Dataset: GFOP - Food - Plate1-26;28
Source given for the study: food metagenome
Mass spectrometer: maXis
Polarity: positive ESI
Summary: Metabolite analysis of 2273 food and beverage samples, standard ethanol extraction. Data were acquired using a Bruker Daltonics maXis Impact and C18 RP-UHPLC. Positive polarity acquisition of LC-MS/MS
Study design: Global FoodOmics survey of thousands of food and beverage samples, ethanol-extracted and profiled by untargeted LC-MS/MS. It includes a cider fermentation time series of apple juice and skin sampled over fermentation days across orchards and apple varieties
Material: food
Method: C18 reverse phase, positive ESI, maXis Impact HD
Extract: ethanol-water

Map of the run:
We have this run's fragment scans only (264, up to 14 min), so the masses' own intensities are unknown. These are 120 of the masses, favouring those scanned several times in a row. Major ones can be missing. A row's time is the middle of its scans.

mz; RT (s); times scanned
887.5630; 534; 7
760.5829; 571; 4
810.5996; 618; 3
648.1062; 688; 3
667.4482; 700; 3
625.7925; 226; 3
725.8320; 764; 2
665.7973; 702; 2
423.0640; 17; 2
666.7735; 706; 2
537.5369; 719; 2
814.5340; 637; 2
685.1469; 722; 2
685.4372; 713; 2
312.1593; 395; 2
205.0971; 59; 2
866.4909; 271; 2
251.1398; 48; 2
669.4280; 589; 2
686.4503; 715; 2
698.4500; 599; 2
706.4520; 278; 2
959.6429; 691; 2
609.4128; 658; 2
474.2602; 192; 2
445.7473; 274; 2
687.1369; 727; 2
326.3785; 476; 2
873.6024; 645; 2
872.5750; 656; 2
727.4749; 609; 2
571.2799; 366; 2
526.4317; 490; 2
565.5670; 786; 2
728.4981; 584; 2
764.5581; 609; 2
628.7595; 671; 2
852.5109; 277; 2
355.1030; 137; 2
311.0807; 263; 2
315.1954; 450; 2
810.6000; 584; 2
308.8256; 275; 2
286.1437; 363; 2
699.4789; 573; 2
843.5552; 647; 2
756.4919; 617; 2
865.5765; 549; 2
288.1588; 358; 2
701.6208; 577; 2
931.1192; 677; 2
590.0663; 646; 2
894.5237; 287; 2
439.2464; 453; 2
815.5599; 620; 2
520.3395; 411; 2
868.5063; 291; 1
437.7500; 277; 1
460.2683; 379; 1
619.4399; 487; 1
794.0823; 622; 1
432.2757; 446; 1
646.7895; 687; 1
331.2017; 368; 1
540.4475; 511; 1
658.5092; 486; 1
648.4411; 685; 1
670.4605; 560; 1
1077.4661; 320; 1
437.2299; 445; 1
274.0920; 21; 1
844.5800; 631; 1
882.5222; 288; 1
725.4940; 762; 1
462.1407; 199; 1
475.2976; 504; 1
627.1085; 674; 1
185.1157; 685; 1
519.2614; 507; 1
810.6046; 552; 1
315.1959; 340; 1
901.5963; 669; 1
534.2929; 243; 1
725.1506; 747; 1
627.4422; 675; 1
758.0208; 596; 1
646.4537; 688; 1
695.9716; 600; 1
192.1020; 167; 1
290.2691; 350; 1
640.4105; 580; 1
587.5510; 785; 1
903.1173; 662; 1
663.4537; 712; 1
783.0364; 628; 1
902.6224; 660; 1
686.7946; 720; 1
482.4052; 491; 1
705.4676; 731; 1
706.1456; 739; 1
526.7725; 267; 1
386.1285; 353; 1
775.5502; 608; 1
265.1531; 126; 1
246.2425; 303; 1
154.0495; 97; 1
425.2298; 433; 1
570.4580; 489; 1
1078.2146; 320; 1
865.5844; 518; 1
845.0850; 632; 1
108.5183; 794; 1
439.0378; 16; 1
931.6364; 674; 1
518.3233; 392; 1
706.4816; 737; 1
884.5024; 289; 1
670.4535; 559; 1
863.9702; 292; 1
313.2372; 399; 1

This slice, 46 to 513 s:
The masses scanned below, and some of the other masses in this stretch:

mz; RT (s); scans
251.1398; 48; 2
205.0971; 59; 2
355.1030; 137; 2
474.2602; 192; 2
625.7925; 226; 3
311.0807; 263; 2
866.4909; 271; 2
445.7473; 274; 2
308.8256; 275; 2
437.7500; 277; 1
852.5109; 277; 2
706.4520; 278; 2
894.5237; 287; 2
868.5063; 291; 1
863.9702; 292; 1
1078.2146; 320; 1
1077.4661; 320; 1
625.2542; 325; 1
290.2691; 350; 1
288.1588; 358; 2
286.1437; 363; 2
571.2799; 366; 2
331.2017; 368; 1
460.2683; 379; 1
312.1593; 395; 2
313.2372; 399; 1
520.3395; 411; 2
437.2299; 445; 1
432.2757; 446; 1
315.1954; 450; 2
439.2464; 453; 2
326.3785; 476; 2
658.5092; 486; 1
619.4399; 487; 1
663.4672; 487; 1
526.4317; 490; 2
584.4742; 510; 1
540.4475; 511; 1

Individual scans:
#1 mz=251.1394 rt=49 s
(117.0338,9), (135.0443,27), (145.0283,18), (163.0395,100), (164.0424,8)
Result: Likely Caffeoyl putrescin, NCCCCNC(=O)C=Cc1ccc(O)c(O)c1 (C13H18N2O3, [M+H]+). Likely class: Cinnamic acids and derivatives.
Structure candidates for C13H18N2O3 [M+H]+, most likely first:
- 0.88 Caffeoyl putrescin, NCCCCNC(=O)C=Cc1ccc(O)c(O)c1
- 0.12 something else
Assigned peaks:
- 117.0338 C8H5O+
- 135.0443 C8H7O2+
- 163.0395 C9H7O3+ caffeoyl acylium

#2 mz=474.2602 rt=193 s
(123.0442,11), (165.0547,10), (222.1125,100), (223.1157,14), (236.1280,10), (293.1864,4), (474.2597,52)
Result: Likely Di-dihydrocaffeoyl spermidine, O=C(CCc1ccc(O)c(O)c1)NCCCCNCCCNC(=O)CCc1ccc(O)c(O)c1 (C25H35N3O6, [M+H]+). Likely class: Phenols.
Structure candidates for C25H35N3O6 [M+H]+, most likely first:
- 0.80 Di-dihydrocaffeoyl spermidine, O=C(CCc1ccc(O)c(O)c1)NCCCCNCCCNC(=O)CCc1ccc(O)c(O)c1
- 0.06 NCCCCN(CCCNC(=O)CCc1ccc(O)c(O)c1)C(=O)CCc1ccc(O)c(O)c1
- 0.03 NCCCNCCCCN(C(=O)CCc1ccc(O)c(O)c1)C(=O)CCc1ccc(O)c(O)c1
- 0.03 NCCCN(CCCCNC(=O)CCc1ccc(O)c(O)c1)C(=O)CCc1ccc(O)c(O)c1
- 0.08 something else
Assigned peaks:
- 123.0442 C7H7O2+
- 165.0547 C9H9O3+
- 222.1125 C12H16NO3+
- 236.1280 C13H18NO3+
- 293.1864 C16H25N2O3+
- 474.2597 precursor

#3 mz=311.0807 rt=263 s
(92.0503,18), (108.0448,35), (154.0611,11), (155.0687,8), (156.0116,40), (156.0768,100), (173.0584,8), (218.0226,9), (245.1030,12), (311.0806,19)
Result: Likely Sulfadimethoxine, COc1cc(NS(=O)(=O)c2ccc(N)cc2)nc(OC)n1 (C12H14N4O4S, [M+H]+). Likely class: Benzene and substituted derivatives.
Structure candidates for C12H14N4O4S [M+H]+, most likely first:
- 0.79 Sulfadimethoxine, COc1cc(NS(=O)(=O)c2ccc(N)cc2)nc(OC)n1
- 0.09 sulphamoprine, COc1cc(OC)nc(NS(=O)(=O)c2ccc(N)cc2)n1
- 0.05 Sulfadoxine, COc1ncnc(NS(=O)(=O)c2ccc(N)cc2)c1OC
- 0.07 something else
Assigned peaks:
- 92.0503 C6H6N+
- 108.0448 C6H6NO+
- 154.0611 C6H8N3O2+
- 156.0116 C6H6NO2S+
- 156.0768 C6H10N3O2+
- 218.0226 C6H8N3O4S+
- 245.1030 C12H13N4O2+
- 311.0806 precursor

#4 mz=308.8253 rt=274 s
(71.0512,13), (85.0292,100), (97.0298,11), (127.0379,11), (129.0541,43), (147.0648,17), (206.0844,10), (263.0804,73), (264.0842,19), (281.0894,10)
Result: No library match. Formula: undetermined. Small ions: 85.0292 C4H5O2+.

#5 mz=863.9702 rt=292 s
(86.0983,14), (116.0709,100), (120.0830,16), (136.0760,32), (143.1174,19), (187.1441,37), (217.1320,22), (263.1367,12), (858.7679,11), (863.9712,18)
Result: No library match. Formula: undetermined. Small ions: 116.0709 C5H10NO2+.

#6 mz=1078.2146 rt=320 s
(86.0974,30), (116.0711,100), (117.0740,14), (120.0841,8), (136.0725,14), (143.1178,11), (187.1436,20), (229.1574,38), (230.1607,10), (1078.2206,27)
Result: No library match. Formula: undetermined. Small ions: 116.0711 C5H10NO2+, 86.0974 C5H12N+. Commonly read as 86.0974 (leucine or isoleucine immonium), though other structures fit.

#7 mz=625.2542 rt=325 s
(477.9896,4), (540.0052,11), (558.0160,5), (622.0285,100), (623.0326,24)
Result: Tentative composition C36H37N2O8+. Much of the strong signal is not assigned to this ion.

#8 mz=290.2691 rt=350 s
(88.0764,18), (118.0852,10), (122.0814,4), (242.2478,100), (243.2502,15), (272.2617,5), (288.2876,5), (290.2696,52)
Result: C16H36NO3+; most likely C16H35NO3 as [M+H]+. No structure assigned. Likely class: Organonitrogen compounds.
Structure candidates for C16H35NO3 [M+H]+, most likely first:
- 0.46 N,N-bis(2-hydroxyethyl)dodecan-1-amine oxide, CCCCCCCCCCCC[N+]([O-])(CCO)CCO
- 0.54 something else
Assigned peaks:
- 88.0764 C4H10NO+
- 118.0852 C5H12NO2+
- 122.0814 C4H12NO3+
- 242.2478 C15H32NO+
- 290.2696 precursor

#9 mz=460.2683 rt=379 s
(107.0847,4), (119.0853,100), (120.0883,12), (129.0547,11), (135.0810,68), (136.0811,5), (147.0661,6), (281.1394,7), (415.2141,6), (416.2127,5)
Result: Tentative composition C26H38NO6+. A better scan would help confirm this.
Assigned peaks:
- 107.0847 C8H11+
- 119.0853 C9H11+
- 129.0547 C6H9O3+
- 135.0810 C9H11O+
- 147.0661 C6H11O4+
- 281.1394 C15H21O5+
- 415.2141 C24H31O6+

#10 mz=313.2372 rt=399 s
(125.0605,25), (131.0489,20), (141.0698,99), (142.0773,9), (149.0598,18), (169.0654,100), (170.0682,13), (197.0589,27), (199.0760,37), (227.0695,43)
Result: Composition C18H33O4+; not identified further. A better scan would help confirm this.

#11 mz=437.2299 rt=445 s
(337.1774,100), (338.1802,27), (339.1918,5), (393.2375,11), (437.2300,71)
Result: Tentative composition C25H34NaO5+.
Assigned peaks:
- 337.1774 C20H26NaO3+
- 339.1918 C20H28NaO3+
- 393.2375 C24H34NaO3+
- 437.2300 precursor

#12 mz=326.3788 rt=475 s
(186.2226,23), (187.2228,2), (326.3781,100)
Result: [M]+ of C22H48N; a weak lead is Didecyl-dimethylammonium, CCCCCCCCCC[N+](C)(C)CCCCCCCCCC or something close to it. Likely class: Organonitrogen compounds. A better scan would help confirm this.
Assigned peaks:
- 186.2226 C12H28N+
- 326.3781 precursor

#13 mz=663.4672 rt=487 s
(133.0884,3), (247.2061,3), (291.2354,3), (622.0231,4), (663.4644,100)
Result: Tentative composition C33H68NaO11+. Another ion of the same compound would help confirm this.

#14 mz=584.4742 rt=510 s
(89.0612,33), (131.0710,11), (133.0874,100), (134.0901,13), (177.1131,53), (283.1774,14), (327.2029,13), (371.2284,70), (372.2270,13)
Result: Tentative composition C30H66NO9+. Likely class: Organooxygen compounds.
Structure candidates for C30H62O9 [M+NH4]+, most likely first:
- 0.47 CCCCCCCCCCCCCCOCCOCCOCCOCCOCCOCCOCCOCCO
- 0.53 something else
Assigned peaks:
- 131.0710 C6H11O3+
- 177.1131 C8H17O4+
- 327.2029 C14H31O8+
- 371.2284 C16H35O9+

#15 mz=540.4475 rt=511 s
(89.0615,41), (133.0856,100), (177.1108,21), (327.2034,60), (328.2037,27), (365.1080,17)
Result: C28H62NO8+; most likely C28H58O8 as [M+NH4]+. No structure assigned. Likely class: Organooxygen compounds. A better scan would help confirm this.
Structure candidates for C28H58O8 [M+NH4]+, most likely first:
- 0.31 CCCCCCCCCCCCCCOCCOCCOCCOCCOCCOCCOCCO
- 0.69 something else
Assigned peaks:
- 327.2034 C14H31O8+

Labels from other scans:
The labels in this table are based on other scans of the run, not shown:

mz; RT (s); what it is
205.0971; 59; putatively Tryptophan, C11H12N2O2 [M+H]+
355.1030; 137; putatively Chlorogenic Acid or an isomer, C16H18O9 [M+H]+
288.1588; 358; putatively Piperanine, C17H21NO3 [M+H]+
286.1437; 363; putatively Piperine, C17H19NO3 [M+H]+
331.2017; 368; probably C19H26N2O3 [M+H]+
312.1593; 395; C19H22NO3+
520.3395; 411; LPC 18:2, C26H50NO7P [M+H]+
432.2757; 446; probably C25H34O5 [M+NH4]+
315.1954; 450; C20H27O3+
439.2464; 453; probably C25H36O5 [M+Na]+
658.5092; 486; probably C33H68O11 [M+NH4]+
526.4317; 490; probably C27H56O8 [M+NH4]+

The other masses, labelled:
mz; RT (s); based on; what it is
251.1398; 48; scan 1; likely Caffeoyl putrescin, C13H18N2O3 [M+H]+
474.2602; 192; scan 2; likely Di-dihydrocaffeoyl spermidine, C25H35N3O6 [M+H]+
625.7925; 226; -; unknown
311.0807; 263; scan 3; likely Sulfadimethoxine, C12H14N4O4S [M+H]+, often an added standard
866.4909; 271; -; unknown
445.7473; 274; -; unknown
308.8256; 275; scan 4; unknown
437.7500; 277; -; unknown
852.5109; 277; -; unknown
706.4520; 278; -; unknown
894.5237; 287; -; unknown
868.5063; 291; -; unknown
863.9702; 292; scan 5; unknown
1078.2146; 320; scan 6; unknown
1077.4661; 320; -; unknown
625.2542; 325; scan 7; tentatively C36H37N2O8+ (the spectrum may be mixed)
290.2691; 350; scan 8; probably C16H35NO3 [M+H]+
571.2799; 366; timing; probably [2M+H]+ of the molecule that gives 286.1437 (putatively Piperine)
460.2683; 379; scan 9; tentatively C26H38NO6+
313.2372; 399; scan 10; probably C18H33O4+
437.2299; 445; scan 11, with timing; probably [M+Na]+ of the molecule that gives 432.2757 (C25H34O5)
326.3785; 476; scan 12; tentatively Didecyl-dimethylammonium or an isomer, C22H48N [M]+, usually a lab contaminant
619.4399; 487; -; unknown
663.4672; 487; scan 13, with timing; probably [M+Na]+ of the molecule that gives 658.5092 (C33H68O11)
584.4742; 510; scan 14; tentatively C30H66NO9+
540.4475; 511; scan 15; probably C28H58O8 [M+NH4]+

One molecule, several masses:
- At 363 s, 2 masses probably come from one molecule, putatively Piperine (C17H19NO3): 286.1437 [M+H]+ and 571.2799 [2M+H]+.
- At 446 s, 2 masses probably come from one molecule, C25H34O5: 432.2757 [M+NH4]+ and 437.2299 [M+Na]+.
- At 486 s, 2 masses probably come from one molecule, C33H68O11: 658.5092 [M+NH4]+ and 663.4672 [M+Na]+.